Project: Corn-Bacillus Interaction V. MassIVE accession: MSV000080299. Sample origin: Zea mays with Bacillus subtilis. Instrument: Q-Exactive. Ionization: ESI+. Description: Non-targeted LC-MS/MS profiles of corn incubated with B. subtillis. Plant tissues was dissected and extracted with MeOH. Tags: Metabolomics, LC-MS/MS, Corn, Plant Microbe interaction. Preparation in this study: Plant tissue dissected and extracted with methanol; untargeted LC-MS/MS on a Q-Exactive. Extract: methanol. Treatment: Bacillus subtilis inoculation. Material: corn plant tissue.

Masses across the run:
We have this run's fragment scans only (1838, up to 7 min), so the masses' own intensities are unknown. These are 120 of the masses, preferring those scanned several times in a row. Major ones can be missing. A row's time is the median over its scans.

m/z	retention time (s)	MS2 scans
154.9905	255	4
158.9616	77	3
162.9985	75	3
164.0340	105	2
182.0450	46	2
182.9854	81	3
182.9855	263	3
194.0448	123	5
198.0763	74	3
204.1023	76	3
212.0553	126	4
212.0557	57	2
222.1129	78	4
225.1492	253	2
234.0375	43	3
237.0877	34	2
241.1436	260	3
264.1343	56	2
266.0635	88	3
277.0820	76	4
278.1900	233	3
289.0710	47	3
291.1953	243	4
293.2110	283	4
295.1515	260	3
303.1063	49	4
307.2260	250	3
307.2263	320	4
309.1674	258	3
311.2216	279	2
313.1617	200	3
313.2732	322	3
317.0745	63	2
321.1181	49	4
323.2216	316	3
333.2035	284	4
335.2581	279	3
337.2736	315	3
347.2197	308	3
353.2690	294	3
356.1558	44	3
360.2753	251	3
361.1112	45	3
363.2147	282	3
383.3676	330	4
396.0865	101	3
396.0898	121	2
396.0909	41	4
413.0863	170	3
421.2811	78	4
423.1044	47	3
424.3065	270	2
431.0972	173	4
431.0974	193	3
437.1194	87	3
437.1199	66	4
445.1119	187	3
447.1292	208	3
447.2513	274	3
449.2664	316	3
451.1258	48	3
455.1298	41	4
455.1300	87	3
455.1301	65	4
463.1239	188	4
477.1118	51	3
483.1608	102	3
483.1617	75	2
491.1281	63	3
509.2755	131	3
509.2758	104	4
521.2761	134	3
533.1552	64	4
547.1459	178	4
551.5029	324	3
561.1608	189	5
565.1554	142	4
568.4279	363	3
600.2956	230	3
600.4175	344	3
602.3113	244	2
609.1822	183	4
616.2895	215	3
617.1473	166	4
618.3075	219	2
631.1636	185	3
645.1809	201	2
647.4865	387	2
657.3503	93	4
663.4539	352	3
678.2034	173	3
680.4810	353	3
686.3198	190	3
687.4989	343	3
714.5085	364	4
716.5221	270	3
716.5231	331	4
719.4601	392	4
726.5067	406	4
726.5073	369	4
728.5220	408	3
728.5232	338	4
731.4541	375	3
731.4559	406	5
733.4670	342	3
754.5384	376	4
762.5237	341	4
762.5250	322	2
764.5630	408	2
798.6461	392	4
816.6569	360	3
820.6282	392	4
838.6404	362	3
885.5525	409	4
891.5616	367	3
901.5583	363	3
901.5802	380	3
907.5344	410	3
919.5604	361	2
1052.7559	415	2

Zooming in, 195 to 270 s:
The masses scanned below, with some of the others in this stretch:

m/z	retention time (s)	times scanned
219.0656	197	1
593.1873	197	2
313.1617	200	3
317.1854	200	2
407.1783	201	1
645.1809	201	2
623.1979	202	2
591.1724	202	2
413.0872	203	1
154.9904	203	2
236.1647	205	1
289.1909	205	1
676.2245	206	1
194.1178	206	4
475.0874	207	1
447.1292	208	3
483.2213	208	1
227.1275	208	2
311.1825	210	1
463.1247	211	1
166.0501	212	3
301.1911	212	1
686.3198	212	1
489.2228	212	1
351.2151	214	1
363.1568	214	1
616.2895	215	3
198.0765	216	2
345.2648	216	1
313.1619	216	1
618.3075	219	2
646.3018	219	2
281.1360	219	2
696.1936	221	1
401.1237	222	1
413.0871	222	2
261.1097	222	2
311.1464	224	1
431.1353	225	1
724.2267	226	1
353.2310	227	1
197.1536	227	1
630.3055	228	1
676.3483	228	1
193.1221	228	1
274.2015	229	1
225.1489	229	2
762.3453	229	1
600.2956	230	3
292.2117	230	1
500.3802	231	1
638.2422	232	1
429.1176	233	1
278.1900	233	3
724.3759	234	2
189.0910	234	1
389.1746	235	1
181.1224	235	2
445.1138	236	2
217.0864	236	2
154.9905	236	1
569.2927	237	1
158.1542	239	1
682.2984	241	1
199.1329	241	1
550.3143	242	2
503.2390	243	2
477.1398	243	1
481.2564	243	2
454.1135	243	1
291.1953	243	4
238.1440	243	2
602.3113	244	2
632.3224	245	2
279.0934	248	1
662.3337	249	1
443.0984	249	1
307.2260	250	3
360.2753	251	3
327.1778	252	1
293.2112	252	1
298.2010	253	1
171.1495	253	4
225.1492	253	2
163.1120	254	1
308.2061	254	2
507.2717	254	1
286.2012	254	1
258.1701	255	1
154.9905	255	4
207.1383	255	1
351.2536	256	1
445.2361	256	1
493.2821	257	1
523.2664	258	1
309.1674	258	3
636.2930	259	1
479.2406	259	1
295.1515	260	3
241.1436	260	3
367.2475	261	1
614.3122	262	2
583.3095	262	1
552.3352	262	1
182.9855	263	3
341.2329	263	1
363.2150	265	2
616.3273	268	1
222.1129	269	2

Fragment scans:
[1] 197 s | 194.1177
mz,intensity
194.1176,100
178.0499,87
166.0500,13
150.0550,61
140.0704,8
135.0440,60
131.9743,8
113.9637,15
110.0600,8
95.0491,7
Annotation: Likely formula C11H15NO2 ([M+H]+, ion C11H16NO2+). Confidence 0.72.
Peak assignments:
m/z 95.0491 C6H7O+ (C5H9NO lost)
m/z 110.0600 C6H8NO+ (C5H8O lost)
m/z 135.0440 C8H7O2+ (C3H9N lost)
m/z 140.0704 C7H10NO2+ (C4H6 lost)
m/z 150.0550 C8H8NO2+ (C3H8 lost)
m/z 194.1176 C11H16NO2+ (precursor)

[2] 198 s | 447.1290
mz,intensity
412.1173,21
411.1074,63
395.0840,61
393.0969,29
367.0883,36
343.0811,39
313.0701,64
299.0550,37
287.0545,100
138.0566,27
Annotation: Ion formula C22H23O10+; adduct and structure open. A better scan would help confirm this. Confidence 0.94.
Peak assignments:
m/z 287.0545 C15H11O6+
m/z 299.0550 C16H11O6+
m/z 313.0701 C17H13O6+
m/z 343.0811 C18H15O7+
m/z 393.0969 C22H17O7+ (3 H2O lost)
m/z 411.1074 C22H19O8+ (2 H2O lost)

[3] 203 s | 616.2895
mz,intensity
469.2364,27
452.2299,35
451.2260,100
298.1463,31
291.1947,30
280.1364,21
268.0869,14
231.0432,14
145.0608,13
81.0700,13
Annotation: Ion formula probably C28H46N3O10S+. This ion alone may not settle the call. Confidence 0.67.
Peak assignments:
m/z 81.0700 C6H9+
m/z 145.0608 C5H9N2O3+
m/z 268.0869 C18H10N3+
m/z 280.1364 C15H22NO2S+
m/z 291.1947 C18H27O3+
m/z 451.2260 C23H35N2O5S+
m/z 469.2364 C23H37N2O6S+

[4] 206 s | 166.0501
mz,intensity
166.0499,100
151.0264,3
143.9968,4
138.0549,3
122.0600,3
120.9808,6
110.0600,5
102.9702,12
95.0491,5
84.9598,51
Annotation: Probably not a sample metabolite as such: calcium adduct ion, CaC2H12N3O3+. Confidence 0.59.

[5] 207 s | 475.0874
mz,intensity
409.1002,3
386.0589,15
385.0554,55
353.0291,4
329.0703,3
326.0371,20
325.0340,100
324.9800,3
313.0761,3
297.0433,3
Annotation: Likely formula C22H18O12 ([M+H]+, ion C22H19O12+). Confidence 0.85.
Peak assignments:
m/z 325.0340 C17H9O7+
m/z 385.0554 C19H13O9+ (C3H6O3 lost)

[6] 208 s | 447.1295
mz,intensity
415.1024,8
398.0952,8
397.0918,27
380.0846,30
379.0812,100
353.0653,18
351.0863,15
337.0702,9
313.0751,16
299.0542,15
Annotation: Likely formula C22H22O10 ([M+H]+, ion C22H23O10+). Confidence 0.93.
Peak assignments:
m/z 299.0542 C16H11O6+
m/z 337.0702 C19H13O6+
m/z 351.0863 C20H15O6+
m/z 353.0653 C19H13O7+
m/z 379.0812 C21H15O7+
m/z 397.0918 C21H17O8+
m/z 415.1024 C21H19O9+ (CH4O lost)

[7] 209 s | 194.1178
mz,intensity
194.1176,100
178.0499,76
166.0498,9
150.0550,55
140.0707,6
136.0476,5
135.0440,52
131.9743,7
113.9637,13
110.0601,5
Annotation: Likely formula C11H15NO2 ([M+H]+, ion C11H16NO2+). Confidence 0.72.
Peak assignments:
m/z 110.0601 C6H8NO+ (C5H8O lost)
m/z 135.0440 C8H7O2+ (C3H9N lost)
m/z 140.0707 C7H10NO2+ (C4H6 lost)
m/z 150.0550 C8H8NO2+ (C3H8 lost)
m/z 194.1176 C11H16NO2+ (precursor)

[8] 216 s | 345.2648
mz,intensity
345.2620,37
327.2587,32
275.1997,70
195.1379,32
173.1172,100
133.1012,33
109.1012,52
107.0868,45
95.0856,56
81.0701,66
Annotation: Low-mass fragments fit 173.1172 C9H17O3+, 133.1012 C10H13+, 109.1012 C8H13+, 95.0856 C7H11+, 81.0701 C6H9+. Formula candidates: C19H37O5+ 0.11.

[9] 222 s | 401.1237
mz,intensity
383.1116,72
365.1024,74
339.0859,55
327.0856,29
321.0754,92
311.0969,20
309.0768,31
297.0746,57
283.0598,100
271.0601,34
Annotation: Likely formula C21H20O8 ([M+H]+, ion C21H21O8+). Confidence 0.97.
Peak assignments:
m/z 271.0601 C15H11O5+
m/z 283.0598 C16H11O5+
m/z 309.0768 C18H13O5+ (C3H8O3 lost)
m/z 321.0754 C19H13O5+
m/z 327.0856 C18H15O6+ (C3H6O2 lost)
m/z 339.0859 C19H15O6+ (C2H6O2 lost)
m/z 365.1024 C21H17O6+ (2 H2O lost)
m/z 383.1116 C21H19O7+ (H2O lost)
Ranked candidates for C21H20O8 [M+H]+:
Torosaflavone A, CC1OC(c2c(O)cc3oc(-c4ccc(O)cc4)cc(=O)c3c2O)CC(O)C1O (0.06)
7-De-O-methylaciculatin, CC1OC(c2c(O)cc(O)c3c(=O)cc(-c4ccc(O)cc4)oc23)CC(O)C1O (0.04)
something else (0.90)

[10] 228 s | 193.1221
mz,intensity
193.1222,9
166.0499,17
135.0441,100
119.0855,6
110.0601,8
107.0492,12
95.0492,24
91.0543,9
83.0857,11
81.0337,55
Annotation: Ion formula C12H17O2+; adduct and structure open. May be an in-source fragment. Confidence 0.98.
Peak assignments:
m/z 81.0337 C5H5O+
m/z 83.0857 C6H11+
m/z 91.0543 C7H7+
m/z 95.0492 C6H7O+ (C6H10O lost)
m/z 107.0492 C7H7O+ (C5H10O lost)
m/z 119.0855 C9H11+ (C3H6O2 lost)
m/z 135.0441 C8H7O2+ (C4H10 lost)
m/z 193.1222 C12H17O2+ (precursor)

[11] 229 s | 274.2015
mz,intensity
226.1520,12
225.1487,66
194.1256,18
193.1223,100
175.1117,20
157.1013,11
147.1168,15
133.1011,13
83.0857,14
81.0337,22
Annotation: Likely formula C14H24O4 ([M+NH4]+, ion C14H28NO4+). Confidence 0.98.
Peak assignments:
m/z 81.0337 C5H5O+
m/z 83.0857 C6H11+
m/z 133.1011 C10H13+
m/z 147.1168 C11H15+
m/z 157.1013 C12H13+
m/z 175.1117 C12H15O+
m/z 193.1223 C12H17O2+
m/z 225.1487 C13H21O3+
Ranked candidates for C14H24O4 [M+NH4]+:
methyl 7-(2-methoxy-5-oxocyclopentyl)heptanoate, COC(=O)CCCCCCC1C(=O)CCC1OC (0.21)
dimethyl (E)-dodec-2-enedioate, COC(=O)C=CCCCCCCCCC(=O)OC (0.09)
something else (0.70)

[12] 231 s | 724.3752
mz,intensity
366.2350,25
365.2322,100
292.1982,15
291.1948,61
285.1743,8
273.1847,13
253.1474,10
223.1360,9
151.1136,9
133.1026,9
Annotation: Likely formula C33H54O16 ([M+NH4]+, ion C33H58NO16+). This ion alone may not settle the call. Confidence 0.75.
Peak assignments:
m/z 273.1847 C18H25O2+
m/z 291.1948 C18H27O3+
m/z 365.2322 C21H33O5+

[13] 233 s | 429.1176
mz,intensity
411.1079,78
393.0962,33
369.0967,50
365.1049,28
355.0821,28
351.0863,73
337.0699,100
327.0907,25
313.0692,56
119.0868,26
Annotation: Ion formula C22H21O9+; adduct and structure open. Confidence 0.98.
Peak assignments:
m/z 337.0699 C19H13O6+ (C3H8O3 lost)
m/z 351.0863 C20H15O6+ (C2H6O3 lost)
m/z 355.0821 C19H15O7+ (C3H6O2 lost)
m/z 369.0967 C20H17O7+ (C2H4O2 lost)
m/z 393.0962 C22H17O7+ (2 H2O lost)
m/z 411.1079 C22H19O8+ (H2O lost)

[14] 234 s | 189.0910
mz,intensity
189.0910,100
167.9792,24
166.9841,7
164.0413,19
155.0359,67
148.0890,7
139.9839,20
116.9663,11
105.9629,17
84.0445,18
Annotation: Ion formula C12H13O2+; adduct and structure open. May be an in-source fragment. Much of the strong signal is not assigned to this ion.

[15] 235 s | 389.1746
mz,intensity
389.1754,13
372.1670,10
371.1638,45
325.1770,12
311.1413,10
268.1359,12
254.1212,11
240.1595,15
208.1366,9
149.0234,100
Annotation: Precursor loses H2O to 371.1638. Formula candidates: C17H29N2O6S+ 0.51. Top candidate: [M+H]+ of C17H28N2O6S. Assuming C17H29N2O6S+: fragments: 371.1638 C17H27N2O5S+, 325.1770 C16H25N2O5+, 311.1413 C15H23N2O3S+, 268.1359 C14H22NO2S+, 254.1212 C13H20NO2S+, 240.1595 C13H22NO3+, 208.1366 C9H22NO2S+, 149.0234 C8H5O3+.

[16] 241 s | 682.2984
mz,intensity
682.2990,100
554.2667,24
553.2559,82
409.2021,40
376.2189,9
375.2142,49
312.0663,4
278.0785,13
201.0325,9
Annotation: Ion formula probably C30H49N3NaO11S+. This ion alone may not settle the call. Confidence 0.64.
Peak assignments:
m/z 201.0325 C7H9N2O3S+
m/z 409.2021 C20H34NaO5S+
m/z 553.2559 C25H42N2NaO8S+
m/z 682.2990 C30H49N3NaO11S+ (precursor)

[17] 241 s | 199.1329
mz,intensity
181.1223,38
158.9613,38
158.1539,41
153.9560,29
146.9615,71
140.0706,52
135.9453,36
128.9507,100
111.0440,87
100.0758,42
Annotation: Ion formula C11H19O3+; adduct and structure open. A better scan would help confirm this. Much of the strong signal is not assigned to this ion.

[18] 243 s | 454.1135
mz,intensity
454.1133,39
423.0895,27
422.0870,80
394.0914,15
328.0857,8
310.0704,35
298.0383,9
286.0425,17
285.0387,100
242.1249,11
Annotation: Precursor loses CH4O to 422.0870, C2H4O2 to 394.0914.

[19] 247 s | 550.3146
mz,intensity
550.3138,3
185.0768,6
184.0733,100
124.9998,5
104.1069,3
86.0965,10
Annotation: Ion formula C26H49NO9P+; adduct and structure open. Confidence 0.92.
Peak assignments:
m/z 86.0965 C5H12N+
m/z 124.9998 C2H6O4P+
m/z 184.0733 C5H15NO4P+
m/z 550.3138 C26H49NO9P+ (precursor)

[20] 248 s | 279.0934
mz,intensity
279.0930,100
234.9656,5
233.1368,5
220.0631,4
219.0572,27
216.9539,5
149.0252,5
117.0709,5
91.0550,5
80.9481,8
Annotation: Ion formula probably C18H16OP+. A better scan would help confirm this.

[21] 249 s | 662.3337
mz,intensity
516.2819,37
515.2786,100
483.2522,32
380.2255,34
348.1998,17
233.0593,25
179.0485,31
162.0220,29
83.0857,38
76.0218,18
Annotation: Ion formula probably C30H52N3O11S+. A better scan would help confirm this. Confidence 0.75.
Peak assignments:
m/z 76.0218 C2H6NS+
m/z 83.0857 C6H11+
m/z 162.0220 C5H8NO3S+
m/z 348.1998 C20H30NO2S+
m/z 380.2255 C21H34NO3S+
m/z 483.2522 C24H39N2O6S+
m/z 515.2786 C25H43N2O7S+

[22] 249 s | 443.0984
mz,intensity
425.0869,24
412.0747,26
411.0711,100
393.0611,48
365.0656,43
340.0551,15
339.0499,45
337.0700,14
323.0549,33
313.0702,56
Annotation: Likely formula C22H18O10 ([M+H]+, ion C22H19O10+). Confidence 0.92.
Peak assignments:
m/z 313.0702 C17H13O6+
m/z 323.0549 C18H11O6+
m/z 337.0700 C19H13O6+
m/z 339.0499 C18H11O7+
m/z 365.0656 C20H13O7+ (C2H6O3 lost)
m/z 393.0611 C21H13O8+
m/z 411.0711 C21H15O9+ (CH4O lost)
m/z 425.0869 C22H17O9+ (H2O lost)

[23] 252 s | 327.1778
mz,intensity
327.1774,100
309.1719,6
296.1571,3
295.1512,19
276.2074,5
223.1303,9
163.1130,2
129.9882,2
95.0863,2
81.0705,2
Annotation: Likely formula C15H28O6 ([M+Na]+, ion C15H28NaO6+). Confidence 0.90.
Peak assignments:
m/z 81.0705 C6H9+
m/z 95.0863 C7H11+
m/z 223.1303 C11H20NaO3+
m/z 295.1512 C14H24NaO5+ (CH4O lost)
m/z 327.1774 C15H28NaO6+ (precursor)

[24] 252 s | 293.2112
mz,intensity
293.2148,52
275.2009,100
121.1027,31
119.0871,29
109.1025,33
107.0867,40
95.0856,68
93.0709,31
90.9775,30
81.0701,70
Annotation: Precursor loses H2O to 275.2009. Low-mass fragments fit 95.0856 C7H11+, 81.0701 C6H9+. Formula candidates: C18H29O3+ 0.43.

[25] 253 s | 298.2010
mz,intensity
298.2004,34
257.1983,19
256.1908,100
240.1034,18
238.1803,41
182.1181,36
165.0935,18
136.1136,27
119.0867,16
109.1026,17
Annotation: Ion formula C16H28NO4+; adduct and structure open. Confidence 0.99.
Peak assignments:
m/z 182.1181 C10H16NO2+
m/z 238.1803 C14H24NO2+ (C2H4O2 lost)
m/z 256.1908 C14H26NO3+ (C2H2O lost)
m/z 298.2004 C16H28NO4+ (precursor)

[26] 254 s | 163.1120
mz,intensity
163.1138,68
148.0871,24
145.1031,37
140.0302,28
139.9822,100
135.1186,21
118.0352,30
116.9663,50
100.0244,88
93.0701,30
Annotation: Low-mass fragments fit 148.0871 C8H10N3+, 93.0701 C7H9+.

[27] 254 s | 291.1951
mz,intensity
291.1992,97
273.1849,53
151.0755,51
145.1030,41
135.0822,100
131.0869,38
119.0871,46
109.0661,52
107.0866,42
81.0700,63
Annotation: Precursor loses H2O to 273.1849. Low-mass fragments fit 81.0700 C6H9+.

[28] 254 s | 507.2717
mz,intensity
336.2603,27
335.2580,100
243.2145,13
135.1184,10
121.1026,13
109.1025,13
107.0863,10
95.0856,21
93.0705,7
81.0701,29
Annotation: Likely the lipid LPG 18:3 (C24H43O9P, [M+H]+). A better scan would help confirm this. Confidence 0.84.
Peak assignments:
m/z 81.0701 C6H9+
m/z 93.0705 C7H9+
m/z 95.0856 C7H11+
m/z 107.0863 C8H11+
m/z 335.2580 C21H35O3+

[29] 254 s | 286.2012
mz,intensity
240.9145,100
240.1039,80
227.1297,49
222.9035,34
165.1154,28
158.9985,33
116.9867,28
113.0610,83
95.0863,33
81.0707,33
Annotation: Ion formula C15H28NO4+; adduct and structure open. A better scan would help confirm this.

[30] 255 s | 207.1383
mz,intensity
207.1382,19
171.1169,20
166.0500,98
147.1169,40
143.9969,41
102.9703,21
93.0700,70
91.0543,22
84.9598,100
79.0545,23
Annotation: Ion formula C13H19O2+; adduct and structure open. Much of the strong signal is not assigned to this ion.

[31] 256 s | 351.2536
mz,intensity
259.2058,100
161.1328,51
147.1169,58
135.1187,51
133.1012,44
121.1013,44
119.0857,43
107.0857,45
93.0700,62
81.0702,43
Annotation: Likely formula C21H34O4 ([M+H]+, ion C21H35O4+). Confidence 0.92.
Peak assignments:
m/z 81.0702 C6H9+
m/z 93.0700 C7H9+
m/z 107.0857 C8H11+
m/z 119.0857 C9H11+
m/z 121.1013 C9H13+
m/z 133.1012 C10H13+
m/z 147.1169 C11H15+
m/z 161.1328 C12H17+
m/z 259.2058 C18H27O+ (C3H8O3 lost)

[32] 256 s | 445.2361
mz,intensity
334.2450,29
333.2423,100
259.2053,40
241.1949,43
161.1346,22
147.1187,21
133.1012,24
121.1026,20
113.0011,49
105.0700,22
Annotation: Low-mass fragments fit 133.1012 C10H13+, 105.0700 C8H9+.

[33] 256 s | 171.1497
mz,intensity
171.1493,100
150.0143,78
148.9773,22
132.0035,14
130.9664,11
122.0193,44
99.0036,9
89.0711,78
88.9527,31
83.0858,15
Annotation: Ion formula probably C9H19N2O+. This spectrum alone may not be enough to confirm it.

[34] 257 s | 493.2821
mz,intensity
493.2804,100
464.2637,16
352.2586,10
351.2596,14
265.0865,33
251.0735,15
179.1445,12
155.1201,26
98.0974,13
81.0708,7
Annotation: Ion formula probably C28H37N4O4+. A better scan would help confirm this.

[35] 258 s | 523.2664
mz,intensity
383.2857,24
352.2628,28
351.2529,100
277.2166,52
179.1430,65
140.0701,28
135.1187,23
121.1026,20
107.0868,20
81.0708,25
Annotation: Ion formula probably C29H40NaO7+. Confidence 0.57.
Peak assignments:
m/z 81.0708 C6H9+
m/z 179.1430 C12H19O+
m/z 277.2166 C18H29O2+
m/z 351.2529 C21H35O4+

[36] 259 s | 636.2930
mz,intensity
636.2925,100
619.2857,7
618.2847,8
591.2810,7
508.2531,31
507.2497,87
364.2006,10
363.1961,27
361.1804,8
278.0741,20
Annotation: Likely formula C29H47N3O9S ([M+Na]+, ion C29H47N3NaO9S+). Confidence 0.86.
Peak assignments:
m/z 507.2497 C24H40N2NaO6S+
m/z 618.2847 C29H45N3NaO8S+ (H2O lost)
m/z 636.2925 C29H47N3NaO9S+ (precursor)

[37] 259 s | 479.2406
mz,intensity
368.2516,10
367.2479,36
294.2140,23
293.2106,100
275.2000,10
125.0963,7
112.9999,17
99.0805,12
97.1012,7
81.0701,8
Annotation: Low-mass fragments fit 125.0963 C8H13O+, 99.0805 C6H11O+, 97.1012 C7H13+, 81.0701 C6H9+.

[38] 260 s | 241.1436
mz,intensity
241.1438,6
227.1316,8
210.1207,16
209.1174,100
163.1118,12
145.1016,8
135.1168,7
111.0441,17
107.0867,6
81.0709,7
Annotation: Likely formula C13H20O4 ([M+H]+, ion C13H21O4+). A better scan would help confirm this. Confidence 0.88.
Peak assignments:
m/z 81.0709 C6H9+
m/z 111.0441 C6H7O2+
m/z 135.1168 C10H15+
m/z 145.1016 C11H13+
m/z 163.1118 C11H15O+ (C2H6O3 lost)
m/z 209.1174 C12H17O3+ (CH4O lost)
m/z 241.1438 C13H21O4+ (precursor)

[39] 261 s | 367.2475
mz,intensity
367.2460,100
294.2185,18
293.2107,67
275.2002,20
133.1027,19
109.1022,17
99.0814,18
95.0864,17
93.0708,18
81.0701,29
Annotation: Ion formula probably C21H35O5+. A better scan would help confirm this. Confidence 0.84.
Peak assignments:
m/z 81.0701 C6H9+
m/z 93.0708 C7H9+
m/z 95.0864 C7H11+
m/z 99.0814 C6H11O+
m/z 109.1022 C8H13+
m/z 275.2002 C18H27O2+ (C3H8O3 lost)
m/z 293.2107 C18H29O3+ (C3H6O2 lost)
m/z 294.2185 C18H30O3+•
m/z 367.2460 C21H35O5+ (precursor)
Ranked candidates for C21H34O5 [M+H]+:
Cortolone, CC12CCC(O)CC1CCC1C2C(=O)CC2(C)C1CCC2(O)C(O)CO (0.10)
something else (0.90)

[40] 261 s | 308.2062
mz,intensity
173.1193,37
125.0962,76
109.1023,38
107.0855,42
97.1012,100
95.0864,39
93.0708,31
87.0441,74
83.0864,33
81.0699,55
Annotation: Low-mass fragments fit 125.0962 C8H13O+, 107.0855 C8H11+, 97.1012 C7H13+, 87.0441 C4H7O2+, 81.0699 C6H9+. Formula candidates: C14H30NO6+ 0.14.

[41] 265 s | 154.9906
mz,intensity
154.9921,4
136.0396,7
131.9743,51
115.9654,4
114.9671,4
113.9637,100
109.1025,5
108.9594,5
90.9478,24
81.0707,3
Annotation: Likely inorganic or metal-containing ion. Confidence 0.80.

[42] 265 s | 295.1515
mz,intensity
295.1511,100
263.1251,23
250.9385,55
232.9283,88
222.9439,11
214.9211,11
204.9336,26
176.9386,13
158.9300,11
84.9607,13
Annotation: Likely formula C14H24O5 ([M+Na]+, ion C14H24NaO5+). Much of the strong signal is not assigned to this ion.

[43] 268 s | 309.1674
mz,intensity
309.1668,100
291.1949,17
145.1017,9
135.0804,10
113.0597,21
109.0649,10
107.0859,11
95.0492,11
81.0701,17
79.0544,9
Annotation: Likely formula C15H26O5 ([M+Na]+, ion C15H26NaO5+). Confidence 0.76.
Peak assignments:
m/z 79.0544 C6H7+
m/z 81.0701 C6H9+
m/z 95.0492 C6H7O+
m/z 107.0859 C8H11+
m/z 109.0649 C7H9O+
m/z 113.0597 C6H9O2+
m/z 135.0804 C9H11O+
m/z 145.1017 C11H13+
m/z 309.1668 C15H26NaO5+ (precursor)

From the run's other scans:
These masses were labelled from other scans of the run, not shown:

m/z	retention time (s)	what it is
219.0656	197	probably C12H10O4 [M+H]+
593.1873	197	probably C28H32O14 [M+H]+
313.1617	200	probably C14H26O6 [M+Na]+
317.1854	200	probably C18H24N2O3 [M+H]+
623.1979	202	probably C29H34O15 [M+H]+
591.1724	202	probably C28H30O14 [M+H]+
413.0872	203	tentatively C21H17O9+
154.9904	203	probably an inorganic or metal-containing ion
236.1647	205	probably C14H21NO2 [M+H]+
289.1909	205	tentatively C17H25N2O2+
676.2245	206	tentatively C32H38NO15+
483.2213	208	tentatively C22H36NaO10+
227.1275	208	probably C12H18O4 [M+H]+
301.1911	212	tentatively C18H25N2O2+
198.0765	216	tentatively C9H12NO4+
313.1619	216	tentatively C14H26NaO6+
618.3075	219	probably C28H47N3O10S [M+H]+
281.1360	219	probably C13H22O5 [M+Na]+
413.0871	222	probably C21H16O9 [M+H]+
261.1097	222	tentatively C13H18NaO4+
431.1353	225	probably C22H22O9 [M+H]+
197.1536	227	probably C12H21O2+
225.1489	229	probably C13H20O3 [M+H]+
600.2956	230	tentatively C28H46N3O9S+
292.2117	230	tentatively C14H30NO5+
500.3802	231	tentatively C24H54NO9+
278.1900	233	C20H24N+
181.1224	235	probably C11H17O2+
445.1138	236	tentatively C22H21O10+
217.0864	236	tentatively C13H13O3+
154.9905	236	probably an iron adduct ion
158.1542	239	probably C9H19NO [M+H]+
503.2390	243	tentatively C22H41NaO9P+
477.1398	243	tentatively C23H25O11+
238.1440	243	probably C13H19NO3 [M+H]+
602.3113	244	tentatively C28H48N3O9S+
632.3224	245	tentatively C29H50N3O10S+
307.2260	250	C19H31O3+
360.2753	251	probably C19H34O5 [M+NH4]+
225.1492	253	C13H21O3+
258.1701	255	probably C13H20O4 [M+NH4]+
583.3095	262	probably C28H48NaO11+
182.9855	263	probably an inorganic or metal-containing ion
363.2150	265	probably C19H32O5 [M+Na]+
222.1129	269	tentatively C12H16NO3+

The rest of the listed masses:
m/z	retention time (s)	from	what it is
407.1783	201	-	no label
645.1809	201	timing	probably [M+Na]+ of the molecule that gives 623.1979 (C29H34O15)
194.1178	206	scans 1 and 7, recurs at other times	probably C11H15NO2 [M+H]+ (perhaps background, or a peak's tail)
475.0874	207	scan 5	probably C22H18O12 [M+H]+
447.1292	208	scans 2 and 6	probably C22H22O10 [M+H]+
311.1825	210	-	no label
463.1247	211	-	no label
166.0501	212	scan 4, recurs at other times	probably a calcium adduct ion (perhaps background, or a peak's tail)
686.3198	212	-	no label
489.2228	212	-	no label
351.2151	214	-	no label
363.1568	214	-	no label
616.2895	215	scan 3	tentatively C28H46N3O10S+
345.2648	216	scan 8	no label
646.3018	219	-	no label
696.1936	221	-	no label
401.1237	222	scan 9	probably C21H20O8 [M+H]+
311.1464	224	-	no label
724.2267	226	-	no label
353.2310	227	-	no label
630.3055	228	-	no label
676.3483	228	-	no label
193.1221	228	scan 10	C12H17O2+
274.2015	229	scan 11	probably C14H24O4 [M+NH4]+
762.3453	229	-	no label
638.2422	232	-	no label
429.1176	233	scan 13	C22H21O9+
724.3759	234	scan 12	probably C33H54O16 [M+NH4]+
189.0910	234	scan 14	probably C12H13O2+ (the spectrum may be mixed)
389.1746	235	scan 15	no label
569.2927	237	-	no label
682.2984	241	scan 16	tentatively C30H49N3NaO11S+
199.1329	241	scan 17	probably C11H19O3+ (the spectrum may be mixed)
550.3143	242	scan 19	C26H49NO9P+
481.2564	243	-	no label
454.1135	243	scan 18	no label
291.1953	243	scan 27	no label
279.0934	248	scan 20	tentatively C18H16OP+
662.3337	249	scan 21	tentatively C30H52N3O11S+
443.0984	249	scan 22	probably C22H18O10 [M+H]+
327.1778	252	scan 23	probably C15H28O6 [M+Na]+
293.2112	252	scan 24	no label
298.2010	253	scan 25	C16H28NO4+
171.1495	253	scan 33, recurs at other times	tentatively C9H19N2O+ (perhaps background, or a peak's tail)
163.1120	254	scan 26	no label
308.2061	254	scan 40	no label
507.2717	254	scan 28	likely LPG 18:3, C24H43O9P [M+H]+
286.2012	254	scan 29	probably C15H28NO4+
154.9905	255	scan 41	probably an inorganic or metal-containing ion
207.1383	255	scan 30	probably C13H19O2+ (the spectrum may be mixed)
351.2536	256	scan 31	probably C21H34O4 [M+H]+
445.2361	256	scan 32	no label
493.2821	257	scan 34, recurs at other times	tentatively C28H37N4O4+ (perhaps background, or a peak's tail)
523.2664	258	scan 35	tentatively C29H40NaO7+
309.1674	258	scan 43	probably C15H26O5 [M+Na]+
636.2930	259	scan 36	probably C29H47N3O9S [M+Na]+
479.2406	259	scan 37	no label
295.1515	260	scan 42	probably C14H24O5 [M+Na]+ (the spectrum may be mixed)
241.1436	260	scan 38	probably C13H20O4 [M+H]+
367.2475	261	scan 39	tentatively C21H35O5+
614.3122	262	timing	probably [M+H]+ of the molecule that gives 636.2930 (C29H47N3O9S)
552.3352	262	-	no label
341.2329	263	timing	probably [M+H]+ of the molecule that gives 363.2150 (C19H32O5)
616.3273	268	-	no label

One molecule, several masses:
- At 202 s, 2 masses probably come from one molecule, C29H34O15: 623.1979 [M+H]+ and 645.1809 [M+Na]+.
- At 259 s, 2 masses probably come from one molecule, C29H47N3O9S: 636.2930 [M+Na]+ and 614.3122 [M+H]+.
- At 265 s, 2 masses probably come from one molecule, C19H32O5: 363.2150 [M+Na]+ and 341.2329 [M+H]+.